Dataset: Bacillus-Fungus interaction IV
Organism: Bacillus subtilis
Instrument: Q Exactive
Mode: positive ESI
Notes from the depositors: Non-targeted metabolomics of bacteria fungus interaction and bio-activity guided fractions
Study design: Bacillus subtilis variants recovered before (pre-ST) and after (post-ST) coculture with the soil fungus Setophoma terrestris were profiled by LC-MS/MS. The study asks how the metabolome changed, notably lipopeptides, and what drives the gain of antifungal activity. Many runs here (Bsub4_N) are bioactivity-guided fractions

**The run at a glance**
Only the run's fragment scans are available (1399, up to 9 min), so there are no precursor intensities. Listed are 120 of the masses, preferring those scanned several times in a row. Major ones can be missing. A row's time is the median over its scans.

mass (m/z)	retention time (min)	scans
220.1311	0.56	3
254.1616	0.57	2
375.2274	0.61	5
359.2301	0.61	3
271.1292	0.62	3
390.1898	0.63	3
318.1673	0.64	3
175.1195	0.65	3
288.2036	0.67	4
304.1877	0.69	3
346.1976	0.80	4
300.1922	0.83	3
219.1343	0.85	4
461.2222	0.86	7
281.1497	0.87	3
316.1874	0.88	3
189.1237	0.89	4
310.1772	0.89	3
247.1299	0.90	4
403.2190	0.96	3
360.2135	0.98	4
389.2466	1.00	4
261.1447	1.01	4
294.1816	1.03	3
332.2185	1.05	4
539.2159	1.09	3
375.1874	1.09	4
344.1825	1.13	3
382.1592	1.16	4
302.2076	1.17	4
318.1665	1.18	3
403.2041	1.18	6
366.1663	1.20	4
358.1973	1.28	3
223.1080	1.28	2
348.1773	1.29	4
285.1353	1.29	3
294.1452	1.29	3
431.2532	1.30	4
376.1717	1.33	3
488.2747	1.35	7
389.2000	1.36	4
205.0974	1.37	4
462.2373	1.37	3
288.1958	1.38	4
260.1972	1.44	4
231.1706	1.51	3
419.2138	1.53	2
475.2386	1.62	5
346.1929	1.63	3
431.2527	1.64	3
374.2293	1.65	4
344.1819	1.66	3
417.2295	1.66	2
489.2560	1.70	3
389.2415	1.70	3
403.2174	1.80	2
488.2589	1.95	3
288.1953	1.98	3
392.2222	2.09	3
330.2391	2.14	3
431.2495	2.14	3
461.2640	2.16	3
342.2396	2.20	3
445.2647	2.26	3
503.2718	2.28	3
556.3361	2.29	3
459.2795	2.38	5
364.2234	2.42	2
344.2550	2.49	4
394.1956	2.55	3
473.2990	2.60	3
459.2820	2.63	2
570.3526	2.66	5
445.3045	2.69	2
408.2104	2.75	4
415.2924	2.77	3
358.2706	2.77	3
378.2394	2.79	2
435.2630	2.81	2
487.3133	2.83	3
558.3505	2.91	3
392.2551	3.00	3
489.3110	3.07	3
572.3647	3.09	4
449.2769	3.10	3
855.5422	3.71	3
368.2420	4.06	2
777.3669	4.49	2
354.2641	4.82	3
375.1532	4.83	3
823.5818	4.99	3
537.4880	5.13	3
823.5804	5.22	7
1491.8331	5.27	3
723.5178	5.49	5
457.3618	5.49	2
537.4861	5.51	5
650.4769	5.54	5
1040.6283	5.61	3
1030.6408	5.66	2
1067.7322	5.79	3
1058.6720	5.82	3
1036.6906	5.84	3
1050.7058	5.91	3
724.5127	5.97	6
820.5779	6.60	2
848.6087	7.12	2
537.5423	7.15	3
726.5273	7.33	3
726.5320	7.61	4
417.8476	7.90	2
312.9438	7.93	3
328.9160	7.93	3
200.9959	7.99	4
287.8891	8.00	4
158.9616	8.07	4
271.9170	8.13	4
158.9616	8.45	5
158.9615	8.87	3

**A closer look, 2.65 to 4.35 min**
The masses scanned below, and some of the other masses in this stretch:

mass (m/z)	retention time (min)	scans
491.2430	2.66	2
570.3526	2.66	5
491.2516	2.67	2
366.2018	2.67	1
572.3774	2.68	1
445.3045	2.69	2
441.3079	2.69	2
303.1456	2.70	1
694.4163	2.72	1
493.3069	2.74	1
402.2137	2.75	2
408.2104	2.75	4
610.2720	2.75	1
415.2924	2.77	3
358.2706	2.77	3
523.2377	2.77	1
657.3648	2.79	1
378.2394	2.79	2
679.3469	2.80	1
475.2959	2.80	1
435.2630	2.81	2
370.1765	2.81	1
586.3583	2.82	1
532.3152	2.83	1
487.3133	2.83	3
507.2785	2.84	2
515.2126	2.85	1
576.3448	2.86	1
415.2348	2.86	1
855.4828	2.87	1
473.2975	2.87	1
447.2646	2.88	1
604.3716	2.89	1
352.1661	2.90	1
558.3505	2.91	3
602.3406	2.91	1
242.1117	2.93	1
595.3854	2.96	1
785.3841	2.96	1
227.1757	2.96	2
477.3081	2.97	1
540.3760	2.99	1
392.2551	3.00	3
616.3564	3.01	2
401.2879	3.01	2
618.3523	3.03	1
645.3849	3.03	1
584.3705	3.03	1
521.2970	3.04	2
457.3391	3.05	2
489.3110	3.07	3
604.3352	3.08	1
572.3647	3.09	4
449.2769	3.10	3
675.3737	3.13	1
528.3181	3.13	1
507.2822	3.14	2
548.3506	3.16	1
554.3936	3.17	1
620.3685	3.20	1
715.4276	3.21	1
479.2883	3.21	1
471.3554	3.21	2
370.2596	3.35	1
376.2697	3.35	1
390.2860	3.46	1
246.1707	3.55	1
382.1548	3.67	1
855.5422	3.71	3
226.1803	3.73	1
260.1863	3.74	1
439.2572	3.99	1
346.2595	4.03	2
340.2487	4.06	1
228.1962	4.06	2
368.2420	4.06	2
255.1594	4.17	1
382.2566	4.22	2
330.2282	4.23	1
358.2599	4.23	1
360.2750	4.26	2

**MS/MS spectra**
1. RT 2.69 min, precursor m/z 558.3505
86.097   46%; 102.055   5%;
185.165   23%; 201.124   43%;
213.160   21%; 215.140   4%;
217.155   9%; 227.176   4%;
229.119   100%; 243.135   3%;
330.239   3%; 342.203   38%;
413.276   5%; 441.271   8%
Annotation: Likely formula C26H47N5O8 ([M+H]+, ion C26H48N5O8+). (p = 0.99). Likely class: Carboxylic acids and derivatives.
Peaks: 86.097 = C5H12N+ | 102.055 = C4H8NO2+ | 185.165 = C10H21N2O+ | 201.124 = C9H17N2O3+ | 213.160 = C11H21N2O2+ | 215.140 = C10H19N2O3+ | 217.155 = C10H21N2O3+ | 229.119 = C10H17N2O4+ | 342.203 = C16H28N3O5+ | 413.276 = C20H37N4O5+ | 441.271 = C21H37N4O6+

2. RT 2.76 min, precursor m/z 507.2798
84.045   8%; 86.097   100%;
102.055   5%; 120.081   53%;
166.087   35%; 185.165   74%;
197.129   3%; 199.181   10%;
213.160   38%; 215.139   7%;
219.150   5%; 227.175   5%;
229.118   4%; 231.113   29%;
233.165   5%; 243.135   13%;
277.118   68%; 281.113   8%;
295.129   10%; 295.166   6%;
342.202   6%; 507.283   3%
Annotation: Likely formula C25H38N4O7 ([M+H]+, ion C25H39N4O7+). (p = 0.92). Likely class: Polypeptides.
Peaks: 84.045 = C4H6NO+ | 86.097 = C5H12N+ | 102.055 = C4H8NO2+ | 120.081 = C8H10N+ | 166.087 = C9H12NO2+ | 185.165 = C10H21N2O+ | 199.181 = C11H23N2O+ | 213.160 = C11H21N2O2+ | 215.139 = C10H19N2O3+ | 219.150 = C13H19N2O+ | 227.175 = C12H23N2O2+ | 231.113 = C13H15N2O2+ | 233.165 = C14H21N2O+ | 243.135 = C11H19N2O4+ | 277.118 = C14H17N2O4+ | 281.113 = C13H17N2O5+ | 295.129 = C14H19N2O5+ | 295.166 = C15H23N2O4+ | 342.202 = C16H28N3O5+ | 507.283 = C25H39N4O7+ precursor
Possible structures for C25H38N4O7 [M+H]+ (probability): CC(C)CC(N)C(=O)NC(Cc1ccccc1)C(=O)NC(CCC(=O)O)C(=O)NC(C(=O)O)C(C)C (in silico), p=12% | CCC(C)C(N)C(=O)NC(Cc1ccccc1)C(=O)NC(CCC(=O)O)C(=O)NC(C(=O)O)C(C)C (in silico), p=3% | other, p=85%

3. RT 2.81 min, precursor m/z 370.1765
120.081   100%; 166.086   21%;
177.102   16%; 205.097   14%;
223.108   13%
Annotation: [M+H]+ of C20H23N3O4; probably Phe-Gly-Phe, NC(Cc1ccccc1)C(=O)NCC(=O)NC(Cc1ccccc1)C(=O)O or a near isomer. (p = 0.77).
Peaks: 120.081 = C8H10N+ | 166.086 = C9H12NO2+ | 177.102 = C10H13N2O+ | 205.097 = C11H13N2O2+ | 223.108 = C11H15N2O3+

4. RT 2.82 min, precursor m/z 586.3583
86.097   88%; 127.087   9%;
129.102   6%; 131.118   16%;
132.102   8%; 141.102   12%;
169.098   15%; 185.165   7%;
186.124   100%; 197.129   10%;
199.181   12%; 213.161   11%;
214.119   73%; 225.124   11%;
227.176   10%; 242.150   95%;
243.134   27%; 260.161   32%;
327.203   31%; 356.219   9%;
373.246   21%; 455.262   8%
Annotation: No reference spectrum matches. No formula scored well. Low-mass fragments fit 169.098 C8H13N2O2+, 132.102 C6H14NO2+, 127.087 C6H11N2O+, 86.097 C5H12N+. Commonly read as 86.097 (leucine or isoleucine immonium), though other structures fit.

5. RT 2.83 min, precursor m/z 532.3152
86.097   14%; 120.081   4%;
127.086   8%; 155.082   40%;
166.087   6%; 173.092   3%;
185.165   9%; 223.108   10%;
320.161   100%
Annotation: Likely formula C27H41N5O6 ([M+H]+, ion C27H42N5O6+). (p = 0.84). Likely class: Polypeptides.
Peaks: 86.097 = C5H12N+ | 120.081 = C8H10N+ | 127.086 = C6H11N2O+ | 155.082 = C7H11N2O2+ | 166.087 = C9H12NO2+ | 185.165 = C10H21N2O+ | 223.108 = C11H15N2O3+ | 320.161 = C16H22N3O4+

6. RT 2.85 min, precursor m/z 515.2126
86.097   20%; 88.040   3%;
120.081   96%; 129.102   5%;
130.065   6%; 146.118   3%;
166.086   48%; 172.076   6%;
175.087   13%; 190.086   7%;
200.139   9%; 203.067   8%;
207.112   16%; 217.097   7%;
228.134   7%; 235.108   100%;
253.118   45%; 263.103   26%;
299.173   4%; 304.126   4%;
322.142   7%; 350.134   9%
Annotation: Likely formula C25H30N4O8 ([M+H]+, ion C25H31N4O8+). (p = 0.87). Likely class: Polypeptides.
Peaks: 86.097 = C5H12N+ | 120.081 = C8H10N+ | 129.102 = C6H13N2O+ | 130.065 = C9H8N+ | 166.086 = C9H12NO2+ | 172.076 = C11H10NO+ | 175.087 = C10H11N2O+ | 190.086 = C11H12NO2+ | 200.139 = C9H18N3O2+ | 203.067 = C7H11N2O5+ | 207.112 = C11H15N2O2+ | 217.097 = C12H13N2O2+ | 228.134 = C10H18N3O3+ | 235.108 = C12H15N2O3+ | 253.118 = C12H17N2O4+ | 263.103 = C13H15N2O4+ | 299.173 = C13H23N4O4+ | 350.134 = C16H20N3O6+
Possible structures for C25H30N4O8 [M+H]+ (probability): NC(Cc1ccccc1)C(=O)NC(CC(=O)O)C(=O)NC(CO)C(=O)NC(Cc1ccccc1)C(=O)O (in silico), p=20% | other, p=80%

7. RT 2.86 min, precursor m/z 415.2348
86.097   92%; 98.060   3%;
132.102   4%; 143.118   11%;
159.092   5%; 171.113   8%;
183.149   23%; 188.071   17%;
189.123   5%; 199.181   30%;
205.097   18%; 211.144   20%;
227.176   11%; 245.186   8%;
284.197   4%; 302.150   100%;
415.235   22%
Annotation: [M+H]+ of C22H30N4O4; a weak lead is CC(C)CC(N)C(=O)N1CCCC1C(=O)NC(Cc1c[nH]c2ccccc12)C(=O)O or something close to it. (p = 0.52). Likely class: Carboxylic acids and derivatives.
Peaks: 86.097 = C5H12N+ | 132.102 = C6H14NO2+ | 143.118 = C7H15N2O+ | 159.092 = C10H11N2+ | 171.113 = C8H15N2O2+ | 183.149 = C10H19N2O+ | 188.071 = C11H10NO2+ | 189.123 = C8H17N2O3+ | 199.181 = C11H23N2O+ | 205.097 = C11H13N2O2+ | 211.144 = C11H19N2O2+ | 227.176 = C12H23N2O2+ | 245.186 = C12H25N2O3+ | 302.150 = C16H20N3O3+ | 415.235 = C22H31N4O4+ precursor
Possible structures for C22H30N4O4 [M+H]+ (probability): CC(C)CC(N)C(=O)N1CCCC1C(=O)NC(Cc1c[nH]c2ccccc12)C(=O)O, p=25% | CCC(C)C(N)C(=O)N1CCCC1C(=O)NC(Cc1c[nH]c2ccccc12)C(=O)O, p=18% | other, p=57%

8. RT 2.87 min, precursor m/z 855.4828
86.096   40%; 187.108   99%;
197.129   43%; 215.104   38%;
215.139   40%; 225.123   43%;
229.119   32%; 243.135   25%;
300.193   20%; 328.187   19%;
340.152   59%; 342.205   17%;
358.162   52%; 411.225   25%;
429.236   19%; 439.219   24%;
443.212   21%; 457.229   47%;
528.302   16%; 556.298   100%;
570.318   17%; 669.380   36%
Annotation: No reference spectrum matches. No formula scored well. Low-mass fragments fit 86.096 C5H12N+. Commonly read as 86.096 (leucine or isoleucine immonium), though other structures fit.

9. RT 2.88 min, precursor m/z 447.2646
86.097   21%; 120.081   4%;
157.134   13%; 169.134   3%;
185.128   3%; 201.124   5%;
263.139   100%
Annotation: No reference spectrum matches. Ranked ion formulas (unconfirmed): C28H35N2O3+ 0.57. The first would be C28H34N2O3 as [M+H]+. Assuming C28H35N2O3+: assigned product ions: 263.139 C14H19N2O3+, 201.124 C9H17N2O3+, 157.134 C8H17N2O+, 120.081 C8H10N+, 86.097 C5H12N+.

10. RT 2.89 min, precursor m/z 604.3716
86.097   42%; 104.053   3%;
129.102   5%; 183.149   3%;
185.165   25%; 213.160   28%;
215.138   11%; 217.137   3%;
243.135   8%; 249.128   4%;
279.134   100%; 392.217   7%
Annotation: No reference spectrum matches. No formula scored well. Low-mass fragments fit 86.097 C5H12N+. Commonly read as 86.097 (leucine or isoleucine immonium), though other structures fit.

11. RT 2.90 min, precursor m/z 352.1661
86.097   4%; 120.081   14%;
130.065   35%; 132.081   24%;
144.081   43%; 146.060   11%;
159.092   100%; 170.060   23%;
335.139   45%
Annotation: [M+H]+, C20H21N3O3, NC(Cc1c[nH]c2ccccc12)C(=O)NC(Cc1ccccc1)C(=O)O, Trp-Phe [level 2]. (Organic acids and derivatives > Carboxylic acids and derivatives).
Peaks: 120.081 = C8H10N+ phenylalanine immonium | 130.065 = C9H8N+ indolylmethyl (quinolinium) | 132.081 = C9H10N+ from *Cc1c[nH]c2ccccc12 | 144.081 = C10H10N+ | 146.060 = C9H8NO+ | 159.092 = C10H11N2+ tryptophan immonium | 170.060 = C11H8NO+ | 335.139 = C20H19N2O3+

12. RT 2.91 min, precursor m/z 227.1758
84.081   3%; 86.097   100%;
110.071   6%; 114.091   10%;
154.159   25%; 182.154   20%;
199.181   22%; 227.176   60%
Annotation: [M+H]+ of C12H22N2O2; a weak lead is Cyclo(L-leucyl-leucyl), CC(C)CC1NC(=O)C(CC(C)C)NC1=O or something close to it. (p = 0.50). Likely class: Carboxylic acids and derivatives.
Peaks: 86.097 = C5H12N+ | 114.091 = C6H12NO+ | 154.159 = C10H20N+ | 182.154 = C11H20NO+ | 199.181 = C11H23N2O+ | 227.176 = C12H23N2O2+ precursor

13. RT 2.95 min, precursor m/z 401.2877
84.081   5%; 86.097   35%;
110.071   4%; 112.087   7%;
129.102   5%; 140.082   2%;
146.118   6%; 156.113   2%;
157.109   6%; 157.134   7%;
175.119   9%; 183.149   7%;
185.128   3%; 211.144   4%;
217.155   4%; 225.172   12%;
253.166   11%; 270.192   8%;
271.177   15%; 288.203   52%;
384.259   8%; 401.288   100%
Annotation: [M+H]+ of C18H36N6O4; probably isoleucylleucylarginine, CCC(C)C(N)C(=O)NC(CC(C)C)C(=O)NC(CCCN=C(N)N)C(=O)O or a near isomer. (p = 0.86). Likely class: Polypeptides.
Peaks: 84.081 = C5H10N+ | 86.097 = C5H12N+ | 110.071 = C5H8N3+ | 112.087 = C5H10N3+ | 129.102 = C6H13N2O+ | 140.082 = C6H10N3O+ | 146.118 = C7H16NO2+ | 156.113 = C7H14N3O+ | 157.109 = C6H13N4O+ | 157.134 = C8H17N2O+ | 175.119 = C6H15N4O2+ | 183.149 = C10H19N2O+ | 185.128 = C9H17N2O2+ | 211.144 = C11H19N2O2+ | 217.155 = C10H21N2O3+ | 225.172 = C11H21N4O+ | 253.166 = C12H21N4O2+ | 270.192 = C12H24N5O2+ | 271.177 = C12H23N4O3+ | 288.203 = C12H26N5O3+ | 401.288 = C18H37N6O4+ precursor

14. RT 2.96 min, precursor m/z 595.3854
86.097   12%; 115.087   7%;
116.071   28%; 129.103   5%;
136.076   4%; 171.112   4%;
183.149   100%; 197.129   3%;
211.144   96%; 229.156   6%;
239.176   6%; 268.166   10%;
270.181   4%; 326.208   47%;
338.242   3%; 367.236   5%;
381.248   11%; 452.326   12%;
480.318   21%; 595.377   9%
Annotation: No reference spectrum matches. No formula scored well. Low-mass fragments fit 116.071 C5H10NO2+, 115.087 C5H11N2O+, 86.097 C5H12N+.

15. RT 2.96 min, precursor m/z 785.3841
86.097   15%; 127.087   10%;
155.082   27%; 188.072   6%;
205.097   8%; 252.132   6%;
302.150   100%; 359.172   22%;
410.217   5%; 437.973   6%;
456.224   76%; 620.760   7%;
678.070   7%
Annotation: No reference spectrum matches. No formula scored well. Low-mass fragments fit 127.087 C6H11N2O+, 86.097 C5H12N+. Commonly read as 86.097 (leucine or isoleucine immonium), though other structures fit.

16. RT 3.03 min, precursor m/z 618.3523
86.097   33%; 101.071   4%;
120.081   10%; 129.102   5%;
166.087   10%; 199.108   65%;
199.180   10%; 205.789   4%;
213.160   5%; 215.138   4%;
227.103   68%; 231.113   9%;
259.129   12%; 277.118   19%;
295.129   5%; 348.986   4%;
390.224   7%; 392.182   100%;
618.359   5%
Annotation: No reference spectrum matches. No formula scored well. Low-mass fragments fit 120.081 C8H10N+, 86.097 C5H12N+. Commonly read as 86.097 (leucine or isoleucine immonium), though other structures fit.

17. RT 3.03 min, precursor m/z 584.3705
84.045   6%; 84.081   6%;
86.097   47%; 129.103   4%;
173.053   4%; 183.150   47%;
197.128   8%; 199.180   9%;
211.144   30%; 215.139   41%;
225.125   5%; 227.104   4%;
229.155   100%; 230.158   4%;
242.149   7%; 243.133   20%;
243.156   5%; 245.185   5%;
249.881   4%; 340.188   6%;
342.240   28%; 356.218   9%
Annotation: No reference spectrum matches. Ranked ion formulas (unconfirmed): C33H50N3O6+ 0.12. Low-mass fragments fit 86.097 C5H12N+, 84.081 C5H10N+, 84.045 C4H6NO+. Commonly read as 86.097 (leucine or isoleucine immonium), though other structures fit.

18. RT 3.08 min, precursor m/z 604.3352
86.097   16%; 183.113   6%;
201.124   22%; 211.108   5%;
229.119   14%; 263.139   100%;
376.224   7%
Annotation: Likely formula C30H45N5O8 ([M+H]+, ion C30H46N5O8+). (p = 0.99). Likely class: Polypeptides.
Peaks: 86.097 = C5H12N+ | 183.113 = C9H15N2O2+ | 201.124 = C9H17N2O3+ | 211.108 = C10H15N2O3+ | 229.119 = C10H17N2O4+ | 263.139 = C14H19N2O3+ | 376.224 = C20H30N3O4+
Possible structures for C30H45N5O8 [M+H]+ (probability): CC(C)CC(NC(=O)C(NC(=O)C(N)CCC(=O)O)C(C)C)C(=O)N1CCCC1C(=O)NC(Cc1ccccc1)C(=O)O (in silico), p=14% | CCC(C)C(NC(=O)C(NC(=O)C(N)CCC(=O)O)C(C)C)C(=O)N1CCCC1C(=O)NC(Cc1ccccc1)C(=O)O (in silico), p=7% | other, p=79%

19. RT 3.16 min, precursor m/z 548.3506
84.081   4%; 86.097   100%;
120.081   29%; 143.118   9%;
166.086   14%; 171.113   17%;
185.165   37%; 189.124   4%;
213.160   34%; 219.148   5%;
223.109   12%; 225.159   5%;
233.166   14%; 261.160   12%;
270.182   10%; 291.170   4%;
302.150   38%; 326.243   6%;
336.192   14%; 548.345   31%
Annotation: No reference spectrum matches. No formula scored well. Low-mass fragments fit 143.118 C7H15N2O+, 120.081 C8H10N+, 86.097 C5H12N+. Commonly read as 120.081 (phenylalanine immonium), 86.097 (leucine or isoleucine immonium), though other structures fit.

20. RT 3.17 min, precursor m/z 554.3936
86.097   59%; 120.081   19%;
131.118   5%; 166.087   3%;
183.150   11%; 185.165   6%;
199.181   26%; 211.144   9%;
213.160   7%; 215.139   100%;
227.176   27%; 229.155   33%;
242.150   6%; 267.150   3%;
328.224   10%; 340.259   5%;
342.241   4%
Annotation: Likely formula C28H51N5O6 ([M+H]+, ion C28H52N5O6+). (p = 0.89). Likely class: Polypeptides.
Peaks: 86.097 = C5H12N+ | 120.081 = C8H10N+ | 131.118 = C6H15N2O+ | 183.150 = C10H19N2O+ | 185.165 = C10H21N2O+ | 199.181 = C11H23N2O+ | 211.144 = C11H19N2O2+ | 213.160 = C11H21N2O2+ | 215.139 = C10H19N2O3+ | 227.176 = C12H23N2O2+ | 229.155 = C11H21N2O3+ | 242.150 = C11H20N3O3+ | 328.224 = C16H30N3O4+ | 340.259 = C18H34N3O3+

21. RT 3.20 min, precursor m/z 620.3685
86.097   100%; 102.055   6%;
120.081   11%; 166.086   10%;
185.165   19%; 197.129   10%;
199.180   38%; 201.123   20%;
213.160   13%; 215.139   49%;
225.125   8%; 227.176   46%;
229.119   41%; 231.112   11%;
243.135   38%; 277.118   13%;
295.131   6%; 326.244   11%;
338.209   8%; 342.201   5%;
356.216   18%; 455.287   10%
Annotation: Likely formula C31H49N5O8 ([M+H]+, ion C31H50N5O8+). (p = 0.88).
Peaks: 86.097 = C5H12N+ | 102.055 = C4H8NO2+ | 120.081 = C8H10N+ | 166.086 = C9H12NO2+ | 185.165 = C10H21N2O+ | 197.129 = C10H17N2O2+ | 199.180 = C11H23N2O+ | 201.123 = C9H17N2O3+ | 213.160 = C11H21N2O2+ | 215.139 = C10H19N2O3+ | 225.125 = C11H17N2O3+ | 227.176 = C12H23N2O2+ | 229.119 = C10H17N2O4+ | 231.112 = C13H15N2O2+ | 243.135 = C11H19N2O4+ | 277.118 = C14H17N2O4+ | 295.131 = C14H19N2O5+ | 326.244 = C17H32N3O3+ | 338.209 = C17H28N3O4+ | 342.201 = C16H28N3O5+ | 455.287 = C22H39N4O6+
Possible structures for C31H49N5O8 [M+H]+ (probability): CC(C)CC(N)C(=O)NC(CC(C)C)C(=O)NC(C(=O)NC(CCC(=O)O)C(=O)NC(Cc1ccccc1)C(=O)O)C(C)C (in silico), p=12% | CC(C)CC(N)C(=O)NC(CC(C)C)C(=O)NC(CCC(=O)O)C(=O)NC(C(=O)NC(Cc1ccccc1)C(=O)O)C(C)C (in silico), p=3% | CCC(C)C(N)C(=O)NC(C(=O)NC(C(=O)NC(CCC(=O)O)C(=O)NC(Cc1ccccc1)C(=O)O)C(C)C)C(C)CC (in silico), p=3% | other, p=82%

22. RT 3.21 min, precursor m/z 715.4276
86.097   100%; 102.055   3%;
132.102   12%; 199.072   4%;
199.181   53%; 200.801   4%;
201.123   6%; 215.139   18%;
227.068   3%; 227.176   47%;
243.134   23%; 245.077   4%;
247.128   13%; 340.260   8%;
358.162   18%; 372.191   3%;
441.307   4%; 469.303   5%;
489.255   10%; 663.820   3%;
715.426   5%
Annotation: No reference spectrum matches. No formula scored well. Low-mass fragments fit 132.102 C6H14NO2+, 86.097 C5H12N+. Commonly read as 86.097 (leucine or isoleucine immonium), though other structures fit.

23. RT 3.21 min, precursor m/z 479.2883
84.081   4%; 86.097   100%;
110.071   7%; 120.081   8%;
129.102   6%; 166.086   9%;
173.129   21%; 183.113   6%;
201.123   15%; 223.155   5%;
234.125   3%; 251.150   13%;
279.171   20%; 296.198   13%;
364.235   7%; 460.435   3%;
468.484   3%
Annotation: Likely formula C24H38N4O6 ([M+H]+, ion C24H39N4O6+). (p = 0.95). Likely class: Polypeptides.
Peaks: 86.097 = C5H12N+ | 110.071 = C5H8N3+ | 120.081 = C8H10N+ | 129.102 = C6H13N2O+ | 166.086 = C9H12NO2+ | 173.129 = C8H17N2O2+ | 183.113 = C9H15N2O2+ | 201.123 = C9H17N2O3+ | 279.171 = C15H23N2O3+ | 296.198 = C15H26N3O3+

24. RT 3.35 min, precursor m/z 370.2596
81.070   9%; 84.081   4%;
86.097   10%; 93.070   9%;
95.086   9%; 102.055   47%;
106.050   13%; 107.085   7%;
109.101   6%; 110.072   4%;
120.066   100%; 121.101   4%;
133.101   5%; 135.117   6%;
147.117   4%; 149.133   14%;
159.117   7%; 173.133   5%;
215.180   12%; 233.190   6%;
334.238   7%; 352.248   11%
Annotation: Level 3: related to FA 16:1 amide of threonine, with +O -H2 (+13.9793 Da). That gives C20H35NO5 ([M+H]+). The scaffold is a hypothesis.
Peaks: 81.070 = C6H9+ | 93.070 = C7H9+ | 95.086 = C7H11+ | 102.055 = C4H8NO2+ | 107.085 = C8H11+ | 109.101 = C8H13+ | 120.066 = C4H10NO3+ | 121.101 = C9H13+ | 135.117 = C10H15+ | 149.133 = C11H17+ | 233.190 = C16H25O+ | 352.248 = C20H34NO4+

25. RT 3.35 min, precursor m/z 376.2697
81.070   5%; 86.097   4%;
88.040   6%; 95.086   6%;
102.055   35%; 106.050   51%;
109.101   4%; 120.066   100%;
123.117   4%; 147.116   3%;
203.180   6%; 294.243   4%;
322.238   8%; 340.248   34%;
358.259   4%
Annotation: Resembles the [M+H]+ spectrum of pentadecanoylhomoserine (CCCCCCCCCCCCCCC(=O)NC(CCO)C(=O)O, m/z 344.2795); the precursor differs by +O2. Ion C19H38NO6+, neutral C19H37NO6. The link is tentative.
Peaks: 81.070 = C6H9+ | 88.040 = C3H6NO2+ | 95.086 = C7H11+ | 102.055 = C4H8NO2+ | 106.050 = C3H8NO3+ | 109.101 = C8H13+ | 120.066 = C4H10NO3+ | 123.117 = C9H15+ | 340.248 = C19H34NO4+ | 358.259 = C19H36NO5+

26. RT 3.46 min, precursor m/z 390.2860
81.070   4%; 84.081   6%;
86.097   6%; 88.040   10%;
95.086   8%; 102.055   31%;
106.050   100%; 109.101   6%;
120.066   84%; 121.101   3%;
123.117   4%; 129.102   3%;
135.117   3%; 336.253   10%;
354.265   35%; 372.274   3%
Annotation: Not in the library, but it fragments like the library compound (CCCCCCCCCCCCCCCC(=O)NC(CCO)C(=O)O) offset by +31.9898 = +O2. So [M+H]+ of C20H39NO6. Suggests two more oxygens. The scaffold is a hypothesis.
Peaks: 81.070 = C6H9+ | 88.040 = C3H6NO2+ | 95.086 = C7H11+ | 102.055 = C4H8NO2+ | 106.050 = C3H8NO3+ | 109.101 = C8H13+ | 120.066 = C4H10NO3+ | 123.117 = C9H15+ | 354.265 = C20H36NO4+ | 372.274 = C20H38NO5+

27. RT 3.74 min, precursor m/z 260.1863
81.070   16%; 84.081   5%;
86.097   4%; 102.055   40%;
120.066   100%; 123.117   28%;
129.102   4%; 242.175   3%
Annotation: Composition C13H26NO4+; not identified further. (p = 1.00). Likely class: Carboxylic acids and derivatives.
Peaks: 81.070 = C6H9+ | 84.081 = C5H10N+ | 102.055 = C4H8NO2+ | 120.066 = C4H10NO3+ | 123.117 = C9H15+

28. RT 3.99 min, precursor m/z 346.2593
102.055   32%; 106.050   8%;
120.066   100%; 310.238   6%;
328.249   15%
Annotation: Likely formula C18H35NO5 ([M+H]+, ion C18H36NO5+). (p = 0.99). Likely class: Carboxylic acids and derivatives.
Peaks: 102.055 = C4H8NO2+ | 106.050 = C3H8NO3+ | 120.066 = C4H10NO3+ | 310.238 = C18H32NO3+ | 328.249 = C18H34NO4+

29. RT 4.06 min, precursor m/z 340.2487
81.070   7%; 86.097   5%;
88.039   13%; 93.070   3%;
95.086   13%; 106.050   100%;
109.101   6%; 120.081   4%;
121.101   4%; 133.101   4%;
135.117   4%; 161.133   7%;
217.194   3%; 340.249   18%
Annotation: Level 3: related to FA 18:2 amide of serine, with -C2H4 (-28.0313 Da). Ion C19H34NO4+, neutral C19H33NO4. Probably C2H4 fewer (chain two carbons shorter); the site is not known. The scaffold is a hypothesis.
Peaks: 81.070 = C6H9+ | 88.039 = C3H6NO2+ | 93.070 = C7H9+ | 95.086 = C7H11+ | 106.050 = C3H8NO3+ | 109.101 = C8H13+ | 121.101 = C9H13+ | 133.101 = C10H13+ | 135.117 = C10H15+ | 161.133 = C12H17+ | 340.249 = C19H34NO4+ precursor

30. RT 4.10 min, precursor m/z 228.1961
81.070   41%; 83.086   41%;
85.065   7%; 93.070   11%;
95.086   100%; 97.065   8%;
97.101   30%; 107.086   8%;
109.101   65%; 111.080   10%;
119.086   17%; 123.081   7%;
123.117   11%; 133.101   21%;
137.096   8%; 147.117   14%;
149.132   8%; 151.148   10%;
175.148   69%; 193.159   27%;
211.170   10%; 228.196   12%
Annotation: Composition C13H26NO2+; not identified further. (p = 1.00). Likely class: Fatty Acyls.
Peaks: 81.070 = C6H9+ | 83.086 = C6H11+ | 85.065 = C5H9O+ | 93.070 = C7H9+ | 95.086 = C7H11+ | 97.065 = C6H9O+ | 97.101 = C7H13+ | 107.086 = C8H11+ | 109.101 = C8H13+ | 111.080 = C7H11O+ | 119.086 = C9H11+ | 123.081 = C8H11O+ | 123.117 = C9H15+ | 133.101 = C10H13+ | 147.117 = C11H15+ | 149.132 = C11H17+ | 151.148 = C11H19+ | 175.148 = C13H19+ | 193.159 = C13H21O+ | 211.170 = C13H23O2+ | 228.196 = C13H26NO2+ precursor

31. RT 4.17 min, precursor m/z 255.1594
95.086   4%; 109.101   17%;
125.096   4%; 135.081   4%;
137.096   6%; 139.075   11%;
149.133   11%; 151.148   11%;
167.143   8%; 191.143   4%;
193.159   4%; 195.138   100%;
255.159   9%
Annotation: Composition C14H23O4+; not identified further. (p = 0.99).
Peaks: 95.086 = C7H11+ | 109.101 = C8H13+ | 137.096 = C9H13O+ | 139.075 = C8H11O2+ | 149.133 = C11H17+ | 151.148 = C11H19+ | 167.143 = C11H19O+ | 195.138 = C12H19O2+ | 255.159 = C14H23O4+ precursor

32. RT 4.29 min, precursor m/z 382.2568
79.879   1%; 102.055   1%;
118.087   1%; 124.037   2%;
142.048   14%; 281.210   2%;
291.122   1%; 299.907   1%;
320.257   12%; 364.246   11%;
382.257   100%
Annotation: Likely formula C19H37NO5 ([M+Na]+, ion C19H37NNaO5+). (p = 0.99). Likely class: Carboxylic acids and derivatives.
Peaks: 102.055 = C4H8NO2+ | 118.087 = C5H12NO2+ | 124.037 = C4H7NNaO2+ | 142.048 = C4H9NNaO3+ | 320.257 = C18H35NNaO2+ | 364.246 = C19H35NNaO4+ | 382.257 = C19H37NNaO5+ precursor
Possible structures for C19H37NO5 [M+Na]+ (probability): CCCCCCCCCCCCC(O)CC(=O)NC(C(=O)O)C(C)O (in silico), p=14% | other, p=86%

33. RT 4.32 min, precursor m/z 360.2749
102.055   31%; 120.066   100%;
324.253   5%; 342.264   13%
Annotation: Appears at about the same time as scan 32, and the two masses fit one molecule, C19H37NO5, as [M+Na]+ there and [M+H]+ here. The ion is then C19H38NO5+.
Peaks: 102.055 = C4H8NO2+ | 120.066 = C4H10NO3+ | 324.253 = C19H34NO3+ | 342.264 = C19H36NO4+
Possible structures for C19H37NO5 [M+H]+ (probability): CC(O)C(NC(=O)CCCCCCCCCCCCCCO)C(=O)O (in silico), p=9% | CCCCCCCCCCCCC(O)CC(=O)NC(C(=O)O)C(C)O (in silico), p=5% | 4-hydroxy-2-(3-hydroxypentadecanoylamino)butanoic acid, CCCCCCCCCCCCC(O)CC(=O)NC(CCO)C(=O)O (in silico), p=3% | other, p=83%

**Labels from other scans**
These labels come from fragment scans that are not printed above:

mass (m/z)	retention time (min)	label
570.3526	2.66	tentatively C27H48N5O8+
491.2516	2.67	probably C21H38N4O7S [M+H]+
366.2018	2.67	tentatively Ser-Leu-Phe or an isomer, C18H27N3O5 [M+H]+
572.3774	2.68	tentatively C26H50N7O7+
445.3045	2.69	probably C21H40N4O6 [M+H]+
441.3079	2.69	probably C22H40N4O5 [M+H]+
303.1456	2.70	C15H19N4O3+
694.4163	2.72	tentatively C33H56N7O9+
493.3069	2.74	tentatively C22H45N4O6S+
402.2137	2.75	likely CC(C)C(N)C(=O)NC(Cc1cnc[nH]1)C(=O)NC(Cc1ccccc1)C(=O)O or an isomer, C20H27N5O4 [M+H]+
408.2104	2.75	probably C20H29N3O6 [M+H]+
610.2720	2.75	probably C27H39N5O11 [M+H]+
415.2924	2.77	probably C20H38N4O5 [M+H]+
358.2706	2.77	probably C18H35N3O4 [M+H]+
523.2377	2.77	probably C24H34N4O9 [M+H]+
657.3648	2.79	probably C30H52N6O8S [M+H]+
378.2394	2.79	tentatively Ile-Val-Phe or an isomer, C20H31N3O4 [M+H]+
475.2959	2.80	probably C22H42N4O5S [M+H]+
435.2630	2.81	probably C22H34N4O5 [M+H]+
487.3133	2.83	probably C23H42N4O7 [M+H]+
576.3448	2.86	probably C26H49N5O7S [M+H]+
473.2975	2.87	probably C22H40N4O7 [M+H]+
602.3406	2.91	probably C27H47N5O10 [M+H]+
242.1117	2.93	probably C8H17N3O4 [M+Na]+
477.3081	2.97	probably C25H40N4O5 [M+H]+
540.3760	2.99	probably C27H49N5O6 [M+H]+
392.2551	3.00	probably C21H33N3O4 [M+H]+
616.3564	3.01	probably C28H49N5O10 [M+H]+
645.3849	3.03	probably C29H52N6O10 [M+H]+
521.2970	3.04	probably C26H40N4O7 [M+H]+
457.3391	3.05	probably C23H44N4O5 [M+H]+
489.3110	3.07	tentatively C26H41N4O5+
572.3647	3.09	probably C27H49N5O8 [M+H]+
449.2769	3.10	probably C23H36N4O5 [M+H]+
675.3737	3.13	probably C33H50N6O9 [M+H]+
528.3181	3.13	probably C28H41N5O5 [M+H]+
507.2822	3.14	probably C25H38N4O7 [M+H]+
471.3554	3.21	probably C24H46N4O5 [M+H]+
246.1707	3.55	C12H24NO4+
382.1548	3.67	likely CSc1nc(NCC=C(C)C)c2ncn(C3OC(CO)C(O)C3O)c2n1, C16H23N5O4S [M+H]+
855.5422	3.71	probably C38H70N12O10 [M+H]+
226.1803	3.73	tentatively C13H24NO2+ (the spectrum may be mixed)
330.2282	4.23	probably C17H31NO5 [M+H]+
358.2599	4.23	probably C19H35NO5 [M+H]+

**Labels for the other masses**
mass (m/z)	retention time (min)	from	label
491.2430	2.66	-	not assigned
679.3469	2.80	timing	probably [M+Na]+ of the molecule that gives 657.3648 (C30H52N6O8S)
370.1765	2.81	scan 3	likely Phe-Gly-Phe or an isomer, C20H23N3O4 [M+H]+
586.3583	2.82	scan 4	not assigned
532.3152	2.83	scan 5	probably C27H41N5O6 [M+H]+
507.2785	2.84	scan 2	probably C25H38N4O7 [M+H]+
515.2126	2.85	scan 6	probably C25H30N4O8 [M+H]+
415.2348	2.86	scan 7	tentatively CC(C)CC(N)C(=O)N1CCCC1C(=O)NC(Cc1c[nH]c2ccccc12)C(=O)O or an isomer, C22H30N4O4 [M+H]+
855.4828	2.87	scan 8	not assigned
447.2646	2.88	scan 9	not assigned
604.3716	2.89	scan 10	not assigned
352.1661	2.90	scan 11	putatively Trp-Phe, C20H21N3O3 [M+H]+
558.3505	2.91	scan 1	probably C26H47N5O8 [M+H]+
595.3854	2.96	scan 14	not assigned
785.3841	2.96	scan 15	not assigned
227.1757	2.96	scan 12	tentatively Cyclo(L-leucyl-leucyl) or an isomer, C12H22N2O2 [M+H]+
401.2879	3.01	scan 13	likely isoleucylleucylarginine or an isomer, C18H36N6O4 [M+H]+
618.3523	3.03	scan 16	not assigned
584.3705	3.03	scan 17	not assigned
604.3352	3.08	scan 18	probably C30H45N5O8 [M+H]+
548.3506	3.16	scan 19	not assigned
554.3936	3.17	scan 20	probably C28H51N5O6 [M+H]+
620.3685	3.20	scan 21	probably C31H49N5O8 [M+H]+
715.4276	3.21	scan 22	not assigned
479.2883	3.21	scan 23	probably C24H38N4O6 [M+H]+
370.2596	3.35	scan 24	probably C20H35NO5 [M+H]+
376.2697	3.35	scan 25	probably C19H37NO6 [M+H]+
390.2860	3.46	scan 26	probably C20H39NO6 [M+H]+
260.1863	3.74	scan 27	C13H26NO4+
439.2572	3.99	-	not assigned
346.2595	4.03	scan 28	probably C18H35NO5 [M+H]+
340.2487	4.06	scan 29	C19H34NO4+
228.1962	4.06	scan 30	C13H26NO2+
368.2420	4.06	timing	probably [M+Na]+ of the molecule that gives 346.2595 (C18H35NO5)
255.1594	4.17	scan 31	C14H23O4+
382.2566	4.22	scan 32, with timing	probably [M+Na]+ of the molecule that gives 360.2750 (C19H37NO5)
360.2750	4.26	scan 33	probably C19H37NO5 [M+H]+

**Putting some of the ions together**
- At 2.79 min, 2 masses probably come from one molecule, C30H52N6O8S: 657.3648 [M+H]+ and 679.3469 [M+Na]+.
- At 4.03 min, 2 masses probably come from one molecule, C18H35NO5: 346.2595 [M+H]+ and 368.2420 [M+Na]+.
- At 4.26 min, 2 masses probably come from one molecule, C19H37NO5: 360.2750 [M+H]+ and 382.2566 [M+Na]+.